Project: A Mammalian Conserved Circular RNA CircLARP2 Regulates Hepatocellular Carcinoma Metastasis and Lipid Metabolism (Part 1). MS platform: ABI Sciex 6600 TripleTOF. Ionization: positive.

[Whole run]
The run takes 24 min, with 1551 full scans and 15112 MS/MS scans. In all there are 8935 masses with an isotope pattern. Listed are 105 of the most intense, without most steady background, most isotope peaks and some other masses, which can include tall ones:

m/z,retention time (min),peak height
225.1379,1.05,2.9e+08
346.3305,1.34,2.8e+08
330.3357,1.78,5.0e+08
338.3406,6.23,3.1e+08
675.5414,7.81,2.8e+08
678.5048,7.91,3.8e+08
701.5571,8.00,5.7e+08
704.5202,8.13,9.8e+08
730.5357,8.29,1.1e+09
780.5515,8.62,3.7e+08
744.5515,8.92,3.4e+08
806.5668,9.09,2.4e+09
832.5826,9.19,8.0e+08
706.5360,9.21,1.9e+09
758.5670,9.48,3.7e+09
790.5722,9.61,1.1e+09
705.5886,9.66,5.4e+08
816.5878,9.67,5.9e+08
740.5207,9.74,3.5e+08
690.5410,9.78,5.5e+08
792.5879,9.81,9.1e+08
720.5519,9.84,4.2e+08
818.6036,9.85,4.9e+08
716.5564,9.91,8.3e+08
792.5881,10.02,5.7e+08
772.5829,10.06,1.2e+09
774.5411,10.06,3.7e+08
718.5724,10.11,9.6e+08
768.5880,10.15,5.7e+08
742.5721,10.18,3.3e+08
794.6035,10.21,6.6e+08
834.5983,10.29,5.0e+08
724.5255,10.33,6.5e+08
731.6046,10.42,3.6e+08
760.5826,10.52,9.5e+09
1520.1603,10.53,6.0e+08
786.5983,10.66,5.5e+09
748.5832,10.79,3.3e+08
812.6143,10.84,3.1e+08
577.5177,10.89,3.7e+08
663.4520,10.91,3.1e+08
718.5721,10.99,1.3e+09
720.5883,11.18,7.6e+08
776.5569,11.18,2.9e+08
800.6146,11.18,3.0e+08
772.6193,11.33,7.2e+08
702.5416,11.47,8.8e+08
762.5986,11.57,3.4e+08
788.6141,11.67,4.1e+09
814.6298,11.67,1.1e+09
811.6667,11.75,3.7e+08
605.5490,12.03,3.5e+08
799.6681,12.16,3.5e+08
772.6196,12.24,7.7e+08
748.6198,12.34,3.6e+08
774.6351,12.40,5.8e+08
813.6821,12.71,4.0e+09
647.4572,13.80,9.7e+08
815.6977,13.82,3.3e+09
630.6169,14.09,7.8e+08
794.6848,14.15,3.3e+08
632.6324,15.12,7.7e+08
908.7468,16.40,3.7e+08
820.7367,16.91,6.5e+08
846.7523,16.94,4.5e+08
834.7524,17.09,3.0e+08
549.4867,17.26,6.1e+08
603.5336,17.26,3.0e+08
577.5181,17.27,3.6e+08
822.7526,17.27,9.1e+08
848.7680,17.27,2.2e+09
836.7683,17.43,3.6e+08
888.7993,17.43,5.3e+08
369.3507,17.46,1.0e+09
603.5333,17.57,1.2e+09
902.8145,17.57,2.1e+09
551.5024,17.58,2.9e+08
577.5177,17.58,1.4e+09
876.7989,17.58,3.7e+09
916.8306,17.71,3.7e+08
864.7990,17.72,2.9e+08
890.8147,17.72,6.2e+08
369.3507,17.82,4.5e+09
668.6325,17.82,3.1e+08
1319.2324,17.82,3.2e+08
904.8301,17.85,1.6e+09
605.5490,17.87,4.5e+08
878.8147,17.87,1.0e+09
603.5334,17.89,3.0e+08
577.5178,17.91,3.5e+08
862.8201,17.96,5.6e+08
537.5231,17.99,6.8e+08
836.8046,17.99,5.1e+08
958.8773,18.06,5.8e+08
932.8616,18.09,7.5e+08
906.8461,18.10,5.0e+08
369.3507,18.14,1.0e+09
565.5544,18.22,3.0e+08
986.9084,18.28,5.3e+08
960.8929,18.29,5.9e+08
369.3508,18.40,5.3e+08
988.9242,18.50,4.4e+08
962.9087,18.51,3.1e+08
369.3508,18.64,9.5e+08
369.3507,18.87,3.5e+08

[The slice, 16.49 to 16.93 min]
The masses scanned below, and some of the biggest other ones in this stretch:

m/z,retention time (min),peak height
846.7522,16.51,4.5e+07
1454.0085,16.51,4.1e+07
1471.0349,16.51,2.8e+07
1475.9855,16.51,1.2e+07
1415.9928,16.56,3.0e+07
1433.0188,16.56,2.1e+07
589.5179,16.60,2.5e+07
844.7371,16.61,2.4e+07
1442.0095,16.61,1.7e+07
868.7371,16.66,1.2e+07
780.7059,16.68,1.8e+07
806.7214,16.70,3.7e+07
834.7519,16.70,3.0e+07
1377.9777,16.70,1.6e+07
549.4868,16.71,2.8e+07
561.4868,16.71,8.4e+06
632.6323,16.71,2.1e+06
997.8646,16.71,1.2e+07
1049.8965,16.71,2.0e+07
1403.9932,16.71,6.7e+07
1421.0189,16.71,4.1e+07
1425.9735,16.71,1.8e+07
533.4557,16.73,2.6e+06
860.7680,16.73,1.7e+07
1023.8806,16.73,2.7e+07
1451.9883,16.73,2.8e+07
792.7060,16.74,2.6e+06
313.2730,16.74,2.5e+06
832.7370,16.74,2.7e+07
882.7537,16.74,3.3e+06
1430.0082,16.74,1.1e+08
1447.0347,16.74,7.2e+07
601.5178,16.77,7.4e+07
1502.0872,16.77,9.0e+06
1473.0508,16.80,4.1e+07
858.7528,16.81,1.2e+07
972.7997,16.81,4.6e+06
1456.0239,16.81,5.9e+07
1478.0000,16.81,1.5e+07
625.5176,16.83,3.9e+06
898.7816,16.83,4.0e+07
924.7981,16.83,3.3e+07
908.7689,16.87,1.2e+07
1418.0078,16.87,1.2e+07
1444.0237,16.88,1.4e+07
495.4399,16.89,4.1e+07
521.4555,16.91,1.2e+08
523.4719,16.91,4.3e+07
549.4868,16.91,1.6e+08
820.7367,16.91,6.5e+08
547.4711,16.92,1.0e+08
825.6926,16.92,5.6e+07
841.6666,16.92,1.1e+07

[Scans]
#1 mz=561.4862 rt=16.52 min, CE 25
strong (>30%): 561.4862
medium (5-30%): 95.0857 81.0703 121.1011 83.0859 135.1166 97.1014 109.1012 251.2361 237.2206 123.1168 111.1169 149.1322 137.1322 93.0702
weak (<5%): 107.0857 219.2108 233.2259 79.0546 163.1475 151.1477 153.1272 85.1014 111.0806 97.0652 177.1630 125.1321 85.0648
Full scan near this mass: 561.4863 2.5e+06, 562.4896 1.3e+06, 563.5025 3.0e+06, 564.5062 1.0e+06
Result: Ion formula C36H65O4+; adduct and structure open. (p = 1.00).
Peak assignments: 79.0546 = C6H7+ | 81.0703 = C6H9+ | 83.0859 = C6H11+ | 85.0648 = C5H9O+ | 85.1014 = C6H13+ | 93.0702 = C7H9+ | 95.0857 = C7H11+ | 97.0652 = C6H9O+ | 97.1014 = C7H13+ | 107.0857 = C8H11+ | 109.1012 = C8H13+ | 111.0806 = C7H11O+ | 111.1169 = C8H15+ | 121.1011 = C9H13+ | 123.1168 = C9H15+ | 125.1321 = C9H17+ | 135.1166 = C10H15+ | 137.1322 = C10H17+ | 149.1322 = C11H17+ | 151.1477 = C11H19+ | 153.1272 = C10H17O+ | 163.1475 = C12H19+ | 177.1630 = C13H21+ | 219.2108 = C16H27+ | 233.2259 = C17H29+ | 237.2206 = C16H29O+ | 561.4862 = precursor

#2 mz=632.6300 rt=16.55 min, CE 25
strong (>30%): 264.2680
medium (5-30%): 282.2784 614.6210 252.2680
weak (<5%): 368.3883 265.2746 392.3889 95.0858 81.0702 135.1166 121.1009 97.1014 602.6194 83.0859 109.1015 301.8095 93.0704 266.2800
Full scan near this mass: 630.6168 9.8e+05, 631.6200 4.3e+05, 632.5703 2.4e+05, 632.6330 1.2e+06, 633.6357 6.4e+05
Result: Level 3: Cer 18:1;O2/24:0 | C42H83NO3 | [M+H-H2O]+.
Peak assignments: 252.2680 = C17H34N+ | 264.2680 = C18H34N+

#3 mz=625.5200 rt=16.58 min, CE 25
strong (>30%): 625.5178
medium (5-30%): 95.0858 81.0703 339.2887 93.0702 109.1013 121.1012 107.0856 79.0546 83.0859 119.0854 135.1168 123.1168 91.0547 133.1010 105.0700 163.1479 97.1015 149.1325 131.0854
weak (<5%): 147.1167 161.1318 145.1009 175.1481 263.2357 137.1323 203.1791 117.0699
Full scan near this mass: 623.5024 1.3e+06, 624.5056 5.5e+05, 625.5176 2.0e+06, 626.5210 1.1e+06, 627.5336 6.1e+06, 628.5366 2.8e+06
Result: C41H69O4+; most likely C41H70O5 as [M+H-H2O]+. No structure assigned. (p = 0.95).
Peak assignments: 79.0546 = C6H7+ | 81.0703 = C6H9+ | 83.0859 = C6H11+ | 91.0547 = C7H7+ | 93.0702 = C7H9+ | 95.0858 = C7H11+ | 97.1015 = C7H13+ | 105.0700 = C8H9+ | 107.0856 = C8H11+ | 109.1013 = C8H13+ | 117.0699 = C9H9+ | 119.0854 = C9H11+ | 121.1012 = C9H13+ | 123.1168 = C9H15+ | 131.0854 = C10H11+ | 133.1010 = C10H13+ | 135.1168 = C10H15+ | 137.1323 = C10H17+ | 145.1009 = C11H13+ | 147.1167 = C11H15+ | 149.1325 = C11H17+ | 161.1318 = C12H17+ | 163.1479 = C12H19+ | 175.1481 = C13H19+ | 203.1791 = C15H23+ | 339.2887 = C21H39O3+ | 625.5178 = precursor

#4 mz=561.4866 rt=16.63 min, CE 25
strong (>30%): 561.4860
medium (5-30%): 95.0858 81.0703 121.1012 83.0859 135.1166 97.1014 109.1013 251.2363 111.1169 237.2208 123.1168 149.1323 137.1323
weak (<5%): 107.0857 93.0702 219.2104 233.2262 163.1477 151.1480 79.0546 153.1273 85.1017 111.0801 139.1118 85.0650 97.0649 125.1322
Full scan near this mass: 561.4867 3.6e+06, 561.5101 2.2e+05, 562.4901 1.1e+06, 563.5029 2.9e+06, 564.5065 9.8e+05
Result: Ion formula C36H65O4+; adduct and structure open. (p = 1.00).
Peak assignments: 79.0546 = C6H7+ | 81.0703 = C6H9+ | 83.0859 = C6H11+ | 85.0650 = C5H9O+ | 85.1017 = C6H13+ | 93.0702 = C7H9+ | 95.0858 = C7H11+ | 97.0649 = C6H9O+ | 97.1014 = C7H13+ | 107.0857 = C8H11+ | 109.1013 = C8H13+ | 111.0801 = C7H11O+ | 111.1169 = C8H15+ | 121.1012 = C9H13+ | 123.1168 = C9H15+ | 125.1322 = C9H17+ | 135.1166 = C10H15+ | 137.1323 = C10H17+ | 139.1118 = C9H15O+ | 149.1323 = C11H17+ | 151.1480 = C11H19+ | 153.1273 = C10H17O+ | 163.1477 = C12H19+ | 219.2104 = C16H27+ | 233.2262 = C17H29+ | 237.2208 = C16H29O+ | 251.2363 = C17H31O+ | 561.4860 = precursor

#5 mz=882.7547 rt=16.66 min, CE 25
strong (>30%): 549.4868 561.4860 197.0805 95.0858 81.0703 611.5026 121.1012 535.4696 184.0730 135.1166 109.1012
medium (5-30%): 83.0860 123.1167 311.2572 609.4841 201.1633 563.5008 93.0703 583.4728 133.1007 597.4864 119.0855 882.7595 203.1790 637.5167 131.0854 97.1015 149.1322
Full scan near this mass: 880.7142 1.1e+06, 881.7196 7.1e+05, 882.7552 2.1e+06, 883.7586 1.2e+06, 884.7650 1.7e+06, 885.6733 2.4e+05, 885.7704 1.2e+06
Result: [M+NH4]+ of TG 53:6, C56H96O6 (rule-based lipid annotation).
Peak assignments: 81.0703 = C6H9+ | 83.0860 = C6H11+ | 93.0703 = C7H9+ | 95.0858 = C7H11+ | 97.1015 = C7H13+ | 109.1012 = C8H13+ | 119.0855 = C9H11+ | 121.1012 = C9H13+ | 123.1167 = C9H15+ | 131.0854 = C10H11+ | 133.1007 = C10H13+ | 135.1166 = C10H15+ | 149.1322 = C11H17+ | 197.0805 = C10H13O4+ | 201.1633 = C15H21+ | 203.1790 = C15H23+ | 549.4868 = C35H65O4+ | 583.4728 = C38H63O4+ | 597.4864 = C39H65O4+ | 611.5026 = C40H67O4+ | 882.7595 = precursor

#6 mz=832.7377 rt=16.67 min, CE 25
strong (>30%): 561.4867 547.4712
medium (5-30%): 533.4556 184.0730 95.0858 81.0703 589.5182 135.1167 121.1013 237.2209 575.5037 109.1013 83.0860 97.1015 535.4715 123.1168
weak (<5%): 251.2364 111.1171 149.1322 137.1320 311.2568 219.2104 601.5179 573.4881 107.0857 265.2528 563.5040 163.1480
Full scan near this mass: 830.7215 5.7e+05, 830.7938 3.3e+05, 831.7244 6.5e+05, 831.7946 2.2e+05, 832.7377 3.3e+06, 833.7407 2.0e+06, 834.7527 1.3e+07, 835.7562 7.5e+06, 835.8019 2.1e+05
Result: [M+NH4]+ of TG 49:3, C52H94O6 (rule-based lipid annotation).
Peak assignments: 81.0703 = C6H9+ | 83.0860 = C6H11+ | 95.0858 = C7H11+ | 97.1015 = C7H13+ | 109.1013 = C8H13+ | 121.1013 = C9H13+ | 123.1168 = C9H15+ | 135.1167 = C10H15+ | 237.2209 = C16H29O+ | 251.2364 = C17H31O+ | 533.4556 = C34H61O4+ | 535.4715 = C34H63O4+ | 547.4712 = C35H63O4+ | 561.4867 = C36H65O4+ | 575.5037 = C37H67O4+ | 589.5182 = C38H69O4+

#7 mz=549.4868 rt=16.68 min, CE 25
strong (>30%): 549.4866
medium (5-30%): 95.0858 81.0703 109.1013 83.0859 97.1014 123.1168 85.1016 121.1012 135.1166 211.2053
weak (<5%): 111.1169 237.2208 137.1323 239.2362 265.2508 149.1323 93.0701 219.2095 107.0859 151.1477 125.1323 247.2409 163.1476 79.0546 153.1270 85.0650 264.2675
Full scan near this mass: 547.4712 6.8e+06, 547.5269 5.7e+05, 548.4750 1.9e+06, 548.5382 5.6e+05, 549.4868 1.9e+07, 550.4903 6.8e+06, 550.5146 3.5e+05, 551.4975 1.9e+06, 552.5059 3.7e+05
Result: Ion formula C35H65O4+; adduct and structure open. (p = 1.00).
Peak assignments: 79.0546 = C6H7+ | 81.0703 = C6H9+ | 83.0859 = C6H11+ | 85.0650 = C5H9O+ | 85.1016 = C6H13+ | 93.0701 = C7H9+ | 95.0858 = C7H11+ | 97.1014 = C7H13+ | 107.0859 = C8H11+ | 109.1013 = C8H13+ | 111.1169 = C8H15+ | 121.1012 = C9H13+ | 123.1168 = C9H15+ | 125.1323 = C9H17+ | 135.1166 = C10H15+ | 137.1323 = C10H17+ | 149.1323 = C11H17+ | 151.1477 = C11H19+ | 153.1270 = C10H17O+ | 163.1476 = C12H19+ | 211.2053 = C14H27O+ | 237.2208 = C16H29O+ | 239.2362 = C16H31O+ | 549.4866 = precursor

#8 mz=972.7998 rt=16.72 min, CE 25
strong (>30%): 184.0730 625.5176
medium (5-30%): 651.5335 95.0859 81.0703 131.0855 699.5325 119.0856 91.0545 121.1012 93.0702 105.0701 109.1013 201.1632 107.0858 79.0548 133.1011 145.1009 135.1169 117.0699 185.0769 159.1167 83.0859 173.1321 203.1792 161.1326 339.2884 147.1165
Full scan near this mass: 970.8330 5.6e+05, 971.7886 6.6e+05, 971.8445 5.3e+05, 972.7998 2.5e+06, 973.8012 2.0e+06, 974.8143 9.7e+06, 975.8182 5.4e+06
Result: Lipid: TG 60:10 (C63H102O6, [M+NH4]+).
Peak assignments: 79.0548 = C6H7+ | 81.0703 = C6H9+ | 83.0859 = C6H11+ | 91.0545 = C7H7+ | 93.0702 = C7H9+ | 95.0859 = C7H11+ | 105.0701 = C8H9+ | 107.0858 = C8H11+ | 109.1013 = C8H13+ | 117.0699 = C9H9+ | 119.0856 = C9H11+ | 121.1012 = C9H13+ | 131.0855 = C10H11+ | 133.1011 = C10H13+ | 135.1169 = C10H15+ | 145.1009 = C11H13+ | 147.1165 = C11H15+ | 159.1167 = C12H15+ | 161.1326 = C12H17+ | 173.1321 = C13H17+ | 201.1632 = C15H21+ | 203.1792 = C15H23+ | 625.5176 = C41H69O4+ | 651.5335 = C43H71O4+

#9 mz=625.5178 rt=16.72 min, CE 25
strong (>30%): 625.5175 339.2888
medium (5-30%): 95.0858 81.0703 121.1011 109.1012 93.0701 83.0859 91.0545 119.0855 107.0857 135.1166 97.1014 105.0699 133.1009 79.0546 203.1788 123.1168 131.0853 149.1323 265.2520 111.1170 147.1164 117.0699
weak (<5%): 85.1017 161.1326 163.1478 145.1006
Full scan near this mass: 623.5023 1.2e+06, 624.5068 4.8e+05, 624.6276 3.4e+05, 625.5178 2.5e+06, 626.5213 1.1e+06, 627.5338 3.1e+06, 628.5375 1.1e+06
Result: Ion formula C41H69O4+; adduct and structure open. (p = 0.98). Class: Glycerolipids.
Peak assignments: 79.0546 = C6H7+ | 81.0703 = C6H9+ | 83.0859 = C6H11+ | 85.1017 = C6H13+ | 91.0545 = C7H7+ | 93.0701 = C7H9+ | 95.0858 = C7H11+ | 97.1014 = C7H13+ | 105.0699 = C8H9+ | 107.0857 = C8H11+ | 109.1012 = C8H13+ | 111.1170 = C8H15+ | 117.0699 = C9H9+ | 119.0855 = C9H11+ | 121.1011 = C9H13+ | 123.1168 = C9H15+ | 131.0853 = C10H11+ | 133.1009 = C10H13+ | 135.1166 = C10H15+ | 145.1006 = C11H13+ | 147.1164 = C11H15+ | 149.1323 = C11H17+ | 161.1326 = C12H17+ | 163.1478 = C12H19+ | 203.1788 = C15H23+ | 265.2520 = C18H33O+ | 339.2888 = C21H39O3+ | 625.5175 = precursor

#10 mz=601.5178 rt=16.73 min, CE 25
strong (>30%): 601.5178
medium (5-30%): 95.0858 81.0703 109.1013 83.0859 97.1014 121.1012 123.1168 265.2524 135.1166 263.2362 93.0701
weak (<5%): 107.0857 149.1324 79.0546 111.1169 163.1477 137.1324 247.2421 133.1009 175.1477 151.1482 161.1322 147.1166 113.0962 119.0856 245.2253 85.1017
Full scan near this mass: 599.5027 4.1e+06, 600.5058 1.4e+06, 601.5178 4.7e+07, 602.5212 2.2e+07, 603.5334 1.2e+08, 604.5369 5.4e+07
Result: Ion formula C39H69O4+; adduct and structure open. (p = 1.00).
Peak assignments: 79.0546 = C6H7+ | 81.0703 = C6H9+ | 83.0859 = C6H11+ | 85.1017 = C6H13+ | 93.0701 = C7H9+ | 95.0858 = C7H11+ | 97.1014 = C7H13+ | 107.0857 = C8H11+ | 109.1013 = C8H13+ | 111.1169 = C8H15+ | 113.0962 = C7H13O+ | 119.0856 = C9H11+ | 121.1012 = C9H13+ | 123.1168 = C9H15+ | 133.1009 = C10H13+ | 135.1166 = C10H15+ | 137.1324 = C10H17+ | 147.1166 = C11H15+ | 149.1324 = C11H17+ | 151.1482 = C11H19+ | 161.1322 = C12H17+ | 163.1477 = C12H19+ | 175.1477 = C13H19+ | 247.2421 = C18H31+ | 263.2362 = C18H31O+ | 265.2524 = C18H33O+ | 601.5178 = precursor

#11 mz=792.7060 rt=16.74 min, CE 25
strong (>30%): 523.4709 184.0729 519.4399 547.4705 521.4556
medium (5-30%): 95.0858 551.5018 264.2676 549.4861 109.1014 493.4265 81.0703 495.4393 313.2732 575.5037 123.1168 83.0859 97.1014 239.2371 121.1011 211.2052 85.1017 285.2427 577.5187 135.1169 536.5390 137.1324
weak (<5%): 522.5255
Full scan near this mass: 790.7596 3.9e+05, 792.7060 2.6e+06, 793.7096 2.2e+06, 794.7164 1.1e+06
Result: Level 3: TG 46:2 | C49H90O6 | [M+NH4]+.
Peak assignments: 81.0703 = C6H9+ | 83.0859 = C6H11+ | 85.1017 = C6H13+ | 95.0858 = C7H11+ | 97.1014 = C7H13+ | 109.1014 = C8H13+ | 121.1011 = C9H13+ | 123.1168 = C9H15+ | 135.1169 = C10H15+ | 137.1324 = C10H17+ | 211.2052 = C14H27O+ | 239.2371 = C16H31O+ | 285.2427 = C17H33O3+ | 313.2732 = C19H37O3+ | 493.4265 = C31H57O4+ | 519.4399 = C33H59O4+ | 521.4556 = C33H61O4+ | 522.5255 = C34H68NO2+ | 523.4709 = C33H63O4+ | 536.5390 = C35H70NO2+ | 575.5037 = C37H67O4+ | 577.5187 = C37H69O4+

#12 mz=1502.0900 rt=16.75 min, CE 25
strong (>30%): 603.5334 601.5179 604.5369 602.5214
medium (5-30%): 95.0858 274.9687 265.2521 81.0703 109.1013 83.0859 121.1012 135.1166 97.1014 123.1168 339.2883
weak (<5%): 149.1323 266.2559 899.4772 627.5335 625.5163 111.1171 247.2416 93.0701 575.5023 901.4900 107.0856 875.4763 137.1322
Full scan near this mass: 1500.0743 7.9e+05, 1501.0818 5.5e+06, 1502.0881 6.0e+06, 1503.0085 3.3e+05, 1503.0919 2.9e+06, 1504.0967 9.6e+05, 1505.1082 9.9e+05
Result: Tentative composition C83H156NO17P2+. The selected precursor is its M+1 isotope peak.

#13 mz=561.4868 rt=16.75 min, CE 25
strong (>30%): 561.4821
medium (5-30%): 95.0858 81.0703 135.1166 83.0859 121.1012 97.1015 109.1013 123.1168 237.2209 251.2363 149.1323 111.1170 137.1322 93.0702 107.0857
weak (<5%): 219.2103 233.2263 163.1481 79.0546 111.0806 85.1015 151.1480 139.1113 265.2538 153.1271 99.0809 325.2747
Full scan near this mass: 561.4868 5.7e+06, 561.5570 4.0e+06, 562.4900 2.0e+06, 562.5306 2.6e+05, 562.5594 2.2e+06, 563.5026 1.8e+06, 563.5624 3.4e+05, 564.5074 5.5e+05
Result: Comes out with scan 6, which has this ion among its fragments, so it may be a piece formed before the scan. From this scan alone: Level 3: C18H32O2 | [2M+H]+ | FA 18:2 or isomer.
Peak assignments: 79.0546 = C6H7+ | 81.0703 = C6H9+ | 83.0859 = C6H11+ | 85.1015 = C6H13+ | 93.0702 = C7H9+ | 95.0858 = C7H11+ | 97.1015 = C7H13+ | 107.0857 = C8H11+ | 109.1013 = C8H13+ | 111.0806 = C7H11O+ | 111.1170 = C8H15+ | 121.1012 = C9H13+ | 123.1168 = C9H15+ | 135.1166 = C10H15+ | 137.1322 = C10H17+ | 139.1113 = C9H15O+ | 149.1323 = C11H17+ | 151.1480 = C11H19+ | 163.1481 = C12H19+ | 561.4821 = precursor

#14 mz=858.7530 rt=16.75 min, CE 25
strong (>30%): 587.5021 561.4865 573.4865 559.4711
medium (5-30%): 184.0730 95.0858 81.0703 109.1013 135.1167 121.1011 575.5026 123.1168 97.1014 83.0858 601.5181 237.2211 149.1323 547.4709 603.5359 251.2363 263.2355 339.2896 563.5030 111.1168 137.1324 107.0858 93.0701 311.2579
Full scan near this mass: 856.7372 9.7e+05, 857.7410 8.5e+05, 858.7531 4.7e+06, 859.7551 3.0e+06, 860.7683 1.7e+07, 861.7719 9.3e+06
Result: triacylglycerol; TG 51:4; C54H96O6; [M+NH4]+.
Peak assignments: 81.0703 = C6H9+ | 83.0858 = C6H11+ | 93.0701 = C7H9+ | 95.0858 = C7H11+ | 97.1014 = C7H13+ | 107.0858 = C8H11+ | 109.1013 = C8H13+ | 111.1168 = C8H15+ | 121.1011 = C9H13+ | 123.1168 = C9H15+ | 135.1167 = C10H15+ | 137.1324 = C10H17+ | 149.1323 = C11H17+ | 237.2211 = C16H29O+ | 251.2363 = C17H31O+ | 311.2579 = C19H35O3+ | 339.2896 = C21H39O3+ | 547.4709 = C35H63O4+ | 559.4711 = C36H63O4+ | 561.4865 = C36H65O4+ | 563.5030 = C36H67O4+ | 573.4865 = C37H65O4+ | 575.5026 = C37H67O4+ | 587.5021 = C38H67O4+ | 601.5181 = C39H69O4+ | 603.5359 = C39H71O4+

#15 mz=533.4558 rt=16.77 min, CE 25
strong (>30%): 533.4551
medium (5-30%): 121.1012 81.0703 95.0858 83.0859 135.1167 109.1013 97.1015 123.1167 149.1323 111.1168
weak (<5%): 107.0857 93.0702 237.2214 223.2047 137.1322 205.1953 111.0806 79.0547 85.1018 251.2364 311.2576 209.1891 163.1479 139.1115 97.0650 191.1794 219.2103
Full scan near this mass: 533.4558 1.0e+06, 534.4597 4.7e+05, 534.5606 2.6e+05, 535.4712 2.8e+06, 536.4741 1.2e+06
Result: Elutes with scan 6, which has this ion among its fragments, so it may be a piece broken off in the ion source. Without that clue: Ion formula C34H61O4+; adduct and structure open. (p = 0.90).
Peak assignments: 79.0547 = C6H7+ | 81.0703 = C6H9+ | 83.0859 = C6H11+ | 85.1018 = C6H13+ | 93.0702 = C7H9+ | 95.0858 = C7H11+ | 97.0650 = C6H9O+ | 97.1015 = C7H13+ | 107.0857 = C8H11+ | 109.1013 = C8H13+ | 111.0806 = C7H11O+ | 111.1168 = C8H15+ | 121.1012 = C9H13+ | 123.1167 = C9H15+ | 135.1167 = C10H15+ | 137.1322 = C10H17+ | 139.1115 = C9H15O+ | 149.1323 = C11H17+ | 163.1479 = C12H19+ | 191.1794 = C14H23+ | 205.1953 = C15H25+ | 219.2103 = C16H27+ | 237.2214 = C16H29O+ | 251.2364 = C17H31O+ | 311.2576 = C19H35O3+ | 533.4551 = precursor

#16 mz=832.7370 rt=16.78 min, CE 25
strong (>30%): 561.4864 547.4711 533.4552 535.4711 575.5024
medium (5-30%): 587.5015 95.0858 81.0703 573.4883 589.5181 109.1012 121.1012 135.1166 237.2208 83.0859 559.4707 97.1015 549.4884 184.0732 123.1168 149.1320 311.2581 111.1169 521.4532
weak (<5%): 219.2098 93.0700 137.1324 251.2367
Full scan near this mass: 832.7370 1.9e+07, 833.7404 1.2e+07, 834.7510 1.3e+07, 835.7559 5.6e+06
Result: [M+NH4]+ of TG 49:3, C52H94O6 (rule-based lipid annotation).
Peak assignments: 81.0703 = C6H9+ | 83.0859 = C6H11+ | 93.0700 = C7H9+ | 95.0858 = C7H11+ | 97.1015 = C7H13+ | 109.1012 = C8H13+ | 111.1169 = C8H15+ | 121.1012 = C9H13+ | 123.1168 = C9H15+ | 135.1166 = C10H15+ | 137.1324 = C10H17+ | 149.1320 = C11H17+ | 237.2208 = C16H29O+ | 251.2367 = C17H31O+ | 311.2581 = C19H35O3+ | 533.4552 = C34H61O4+ | 535.4711 = C34H63O4+ | 547.4711 = C35H63O4+ | 549.4884 = C35H65O4+ | 559.4707 = C36H63O4+ | 561.4864 = C36H65O4+ | 573.4883 = C37H65O4+ | 575.5024 = C37H67O4+ | 589.5181 = C38H69O4+

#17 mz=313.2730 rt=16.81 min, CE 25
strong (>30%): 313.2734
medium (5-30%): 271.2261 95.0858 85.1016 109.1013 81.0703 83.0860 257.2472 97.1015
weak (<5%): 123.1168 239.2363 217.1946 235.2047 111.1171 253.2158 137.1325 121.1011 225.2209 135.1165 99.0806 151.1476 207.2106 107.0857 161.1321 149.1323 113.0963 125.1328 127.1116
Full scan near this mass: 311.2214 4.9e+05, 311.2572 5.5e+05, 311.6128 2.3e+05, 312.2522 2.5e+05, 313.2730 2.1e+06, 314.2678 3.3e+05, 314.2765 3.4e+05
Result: Ion formula C19H37O3+; adduct and structure open. Possibly formed in the source. (p = 1.00).
Peak assignments: 81.0703 = C6H9+ | 83.0860 = C6H11+ | 85.1016 = C6H13+ | 95.0858 = C7H11+ | 97.1015 = C7H13+ | 99.0806 = C6H11O+ | 107.0857 = C8H11+ | 109.1013 = C8H13+ | 111.1171 = C8H15+ | 113.0963 = C7H13O+ | 121.1011 = C9H13+ | 123.1168 = C9H15+ | 125.1328 = C9H17+ | 127.1116 = C8H15O+ | 135.1165 = C10H15+ | 137.1325 = C10H17+ | 149.1323 = C11H17+ | 151.1476 = C11H19+ | 161.1321 = C12H17+ | 207.2106 = C15H27+ | 217.1946 = C16H25+ | 225.2209 = C15H29O+ | 239.2363 = C16H31O+ | 253.2158 = C16H29O2+ | 257.2472 = C16H33O2+ | 271.2261 = C16H31O3+ | 313.2734 = precursor

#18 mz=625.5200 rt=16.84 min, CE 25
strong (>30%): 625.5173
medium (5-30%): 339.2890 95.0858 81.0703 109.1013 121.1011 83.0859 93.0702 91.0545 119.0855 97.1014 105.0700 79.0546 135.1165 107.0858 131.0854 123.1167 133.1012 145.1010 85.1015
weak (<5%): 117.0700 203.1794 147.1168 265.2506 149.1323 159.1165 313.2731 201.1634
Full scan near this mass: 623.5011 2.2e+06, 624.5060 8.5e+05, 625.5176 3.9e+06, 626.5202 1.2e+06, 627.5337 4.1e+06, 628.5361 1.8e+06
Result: C41H69O4+; most likely C41H70O5 as [M+H-H2O]+. No structure assigned. (p = 0.96).
Peak assignments: 79.0546 = C6H7+ | 81.0703 = C6H9+ | 83.0859 = C6H11+ | 85.1015 = C6H13+ | 91.0545 = C7H7+ | 93.0702 = C7H9+ | 95.0858 = C7H11+ | 97.1014 = C7H13+ | 105.0700 = C8H9+ | 107.0858 = C8H11+ | 109.1013 = C8H13+ | 117.0700 = C9H9+ | 119.0855 = C9H11+ | 121.1011 = C9H13+ | 123.1167 = C9H15+ | 131.0854 = C10H11+ | 133.1012 = C10H13+ | 135.1165 = C10H15+ | 145.1010 = C11H13+ | 147.1168 = C11H15+ | 149.1323 = C11H17+ | 159.1165 = C12H15+ | 201.1634 = C15H21+ | 203.1794 = C15H23+ | 313.2731 = C19H37O3+ | 339.2890 = C21H39O3+ | 625.5173 = precursor

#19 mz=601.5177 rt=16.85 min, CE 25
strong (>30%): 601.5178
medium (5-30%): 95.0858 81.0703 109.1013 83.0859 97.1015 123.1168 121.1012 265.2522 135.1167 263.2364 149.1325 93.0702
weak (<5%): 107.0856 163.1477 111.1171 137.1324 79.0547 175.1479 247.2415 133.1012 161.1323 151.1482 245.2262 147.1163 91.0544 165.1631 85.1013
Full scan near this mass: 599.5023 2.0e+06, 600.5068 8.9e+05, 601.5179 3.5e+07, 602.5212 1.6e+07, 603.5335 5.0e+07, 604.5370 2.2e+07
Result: Ion formula C39H69O4+; adduct and structure open. (p = 1.00). Class: Glycerolipids.
Peak assignments: 79.0547 = C6H7+ | 81.0703 = C6H9+ | 83.0859 = C6H11+ | 85.1013 = C6H13+ | 91.0544 = C7H7+ | 93.0702 = C7H9+ | 95.0858 = C7H11+ | 97.1015 = C7H13+ | 107.0856 = C8H11+ | 109.1013 = C8H13+ | 111.1171 = C8H15+ | 121.1012 = C9H13+ | 123.1168 = C9H15+ | 133.1012 = C10H13+ | 135.1167 = C10H15+ | 137.1324 = C10H17+ | 147.1163 = C11H15+ | 149.1325 = C11H17+ | 151.1482 = C11H19+ | 161.1323 = C12H17+ | 163.1477 = C12H19+ | 165.1631 = C12H21+ | 175.1479 = C13H19+ | 245.2262 = C18H29+ | 247.2415 = C18H31+ | 263.2364 = C18H31O+ | 265.2522 = C18H33O+ | 601.5178 = precursor

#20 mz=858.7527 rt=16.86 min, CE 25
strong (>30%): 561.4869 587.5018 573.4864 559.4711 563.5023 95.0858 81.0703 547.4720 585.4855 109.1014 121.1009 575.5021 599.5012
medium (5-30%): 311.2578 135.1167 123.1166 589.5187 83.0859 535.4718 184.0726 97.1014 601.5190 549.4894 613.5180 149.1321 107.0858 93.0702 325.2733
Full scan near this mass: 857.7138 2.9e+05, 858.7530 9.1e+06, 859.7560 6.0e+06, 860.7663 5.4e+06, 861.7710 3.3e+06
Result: Lipid: TG 51:4 (C54H96O6, [M+NH4]+).
Peak assignments: 81.0703 = C6H9+ | 83.0859 = C6H11+ | 93.0702 = C7H9+ | 95.0858 = C7H11+ | 97.1014 = C7H13+ | 107.0858 = C8H11+ | 109.1014 = C8H13+ | 121.1009 = C9H13+ | 123.1166 = C9H15+ | 135.1167 = C10H15+ | 149.1321 = C11H17+ | 311.2578 = C19H35O3+ | 325.2733 = C20H37O3+ | 535.4718 = C34H63O4+ | 547.4720 = C35H63O4+ | 549.4894 = C35H65O4+ | 559.4711 = C36H63O4+ | 561.4869 = C36H65O4+ | 563.5023 = C36H67O4+ | 573.4864 = C37H65O4+ | 575.5021 = C37H67O4+ | 587.5018 = C38H67O4+ | 589.5187 = C38H69O4+ | 601.5190 = C39H69O4+ | 613.5180 = C40H69O4+

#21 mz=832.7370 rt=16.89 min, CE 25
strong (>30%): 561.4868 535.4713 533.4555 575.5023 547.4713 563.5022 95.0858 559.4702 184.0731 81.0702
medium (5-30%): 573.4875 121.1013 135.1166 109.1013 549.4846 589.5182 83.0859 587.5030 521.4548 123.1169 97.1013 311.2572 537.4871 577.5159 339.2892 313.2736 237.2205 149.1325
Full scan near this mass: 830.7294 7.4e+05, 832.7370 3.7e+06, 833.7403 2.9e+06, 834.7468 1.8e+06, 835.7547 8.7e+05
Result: [M+NH4]+ of TG 49:3, C52H94O6 (rule-based lipid annotation).
Peak assignments: 81.0702 = C6H9+ | 83.0859 = C6H11+ | 95.0858 = C7H11+ | 97.1013 = C7H13+ | 109.1013 = C8H13+ | 121.1013 = C9H13+ | 123.1169 = C9H15+ | 135.1166 = C10H15+ | 149.1325 = C11H17+ | 237.2205 = C16H29O+ | 313.2736 = C19H37O3+ | 339.2892 = C21H39O3+ | 533.4555 = C34H61O4+ | 535.4713 = C34H63O4+ | 537.4871 = C34H65O4+ | 547.4713 = C35H63O4+ | 561.4868 = C36H65O4+ | 563.5022 = C36H67O4+ | 573.4875 = C37H65O4+ | 575.5023 = C37H67O4+ | 587.5030 = C38H67O4+ | 589.5182 = C38H69O4+

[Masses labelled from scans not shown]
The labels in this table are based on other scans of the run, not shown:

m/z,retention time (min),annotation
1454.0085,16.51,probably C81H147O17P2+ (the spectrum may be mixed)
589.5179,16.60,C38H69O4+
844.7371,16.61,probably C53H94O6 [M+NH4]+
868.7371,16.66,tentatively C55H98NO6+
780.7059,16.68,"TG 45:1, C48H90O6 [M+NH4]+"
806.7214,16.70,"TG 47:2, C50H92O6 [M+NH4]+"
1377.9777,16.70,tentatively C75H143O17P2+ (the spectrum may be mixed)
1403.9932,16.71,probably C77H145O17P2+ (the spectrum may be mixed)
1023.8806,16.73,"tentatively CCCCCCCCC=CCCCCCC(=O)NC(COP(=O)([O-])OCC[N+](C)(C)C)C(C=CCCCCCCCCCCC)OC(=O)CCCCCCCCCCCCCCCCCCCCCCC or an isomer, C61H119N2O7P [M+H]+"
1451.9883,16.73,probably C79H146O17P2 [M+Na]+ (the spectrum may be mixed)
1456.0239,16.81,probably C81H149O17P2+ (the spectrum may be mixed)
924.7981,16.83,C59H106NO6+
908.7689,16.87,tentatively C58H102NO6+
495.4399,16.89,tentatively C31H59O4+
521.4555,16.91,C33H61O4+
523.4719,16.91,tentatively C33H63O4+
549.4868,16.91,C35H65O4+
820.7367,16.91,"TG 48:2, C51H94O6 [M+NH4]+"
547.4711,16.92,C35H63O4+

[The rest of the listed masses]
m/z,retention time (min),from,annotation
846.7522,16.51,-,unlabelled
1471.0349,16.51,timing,probably [M+NH4]+ of the molecule that gives 1454.0085 (C81H146O17P2)
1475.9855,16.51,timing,probably [M+Na]+ of the molecule that gives 1454.0085 (C81H146O17P2)
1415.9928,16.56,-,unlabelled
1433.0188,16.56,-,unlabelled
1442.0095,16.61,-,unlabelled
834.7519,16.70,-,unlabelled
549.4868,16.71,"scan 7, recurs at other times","C35H65O4+ (perhaps background, or a peak's tail)"
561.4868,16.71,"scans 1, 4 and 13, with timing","tentatively FA 18:2 or an isomer, C18H32O2 [2M+H]+, though it may just be an in-source fragment of the molecule that gives 832.7370 (TG 49:3)"
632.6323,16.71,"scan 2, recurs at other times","Cer 18:1;O2/24:0, C42H83NO3 [M+H-H2O]+ (perhaps background, or a peak's tail)"
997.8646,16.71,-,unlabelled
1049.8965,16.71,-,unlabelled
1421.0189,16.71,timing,probably [M+NH4]+ of the molecule that gives 1403.9932 (C77H144O17P2)
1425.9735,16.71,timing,probably [M+Na]+ of the molecule that gives 1403.9932 (C77H144O17P2)
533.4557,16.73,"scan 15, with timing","C34H61O4+, probably an in-source fragment of the molecule that gives 832.7370 (TG 49:3)"
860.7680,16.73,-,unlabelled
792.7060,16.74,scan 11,"TG 46:2, C49H90O6 [M+NH4]+"
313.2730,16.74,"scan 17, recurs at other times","C19H37O3+ (perhaps background, or a peak's tail)"
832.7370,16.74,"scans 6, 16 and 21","TG 49:3, C52H94O6 [M+NH4]+"
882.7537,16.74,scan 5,"TG 53:6, C56H96O6 [M+NH4]+"
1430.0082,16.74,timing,probably [M+H]+ of the molecule that gives 1451.9883 (C79H146O17P2)
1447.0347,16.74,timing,probably [M+NH4]+ of the molecule that gives 1451.9883 (C79H146O17P2)
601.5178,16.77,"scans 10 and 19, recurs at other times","C39H69O4+ (perhaps background, or a peak's tail)"
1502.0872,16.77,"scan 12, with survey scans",probably an isotope peak of 1501.0819
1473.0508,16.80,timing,probably [M+NH4]+ of the molecule that gives 1456.0239 (C81H148O17P2)
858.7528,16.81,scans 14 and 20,"TG 51:4, C54H96O6 [M+NH4]+"
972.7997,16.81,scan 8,"TG 60:10, C63H102O6 [M+NH4]+"
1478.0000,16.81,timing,probably [M+Na]+ of the molecule that gives 1456.0239 (C81H148O17P2)
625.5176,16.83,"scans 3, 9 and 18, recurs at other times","probably C41H70O5 [M+H-H2O]+ (perhaps background, or a peak's tail)"
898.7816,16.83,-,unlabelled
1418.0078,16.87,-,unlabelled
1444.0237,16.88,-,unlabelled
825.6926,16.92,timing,probably [M+Na]+ of the molecule that gives 820.7367 (TG 48:2)
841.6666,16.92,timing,probably [M+K]+ of the molecule that gives 820.7367 (TG 48:2)

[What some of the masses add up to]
- At 16.51 min, 3 masses probably come from one molecule, C81H146O17P2: 1454.0085 [M+H]+, 1475.9855 [M+Na]+ and 1471.0349 [M+NH4]+.
- At 16.71 min, 3 masses probably come from one molecule, C77H144O17P2: 1403.9932 [M+H]+, 1425.9735 [M+Na]+ and 1421.0189 [M+NH4]+.
- At 16.73 min, 3 masses probably come from one molecule, C79H146O17P2: 1451.9883 [M+Na]+, 1430.0082 [M+H]+ and 1447.0347 [M+NH4]+.
- At 16.74 min, 2 masses probably come from one molecule, TG 49:3 (C52H94O6): 832.7370 [M+NH4]+ and 533.4557 fragment.
- At 16.81 min, 3 masses probably come from one molecule, C81H148O17P2: 1456.0239 [M+H]+, 1478.0000 [M+Na]+ and 1473.0508 [M+NH4]+.
- At 16.91 min, 3 masses probably come from one molecule, TG 48:2 (C51H94O6): 820.7367 [M+NH4]+, 825.6926 [M+Na]+ and 841.6666 [M+K]+.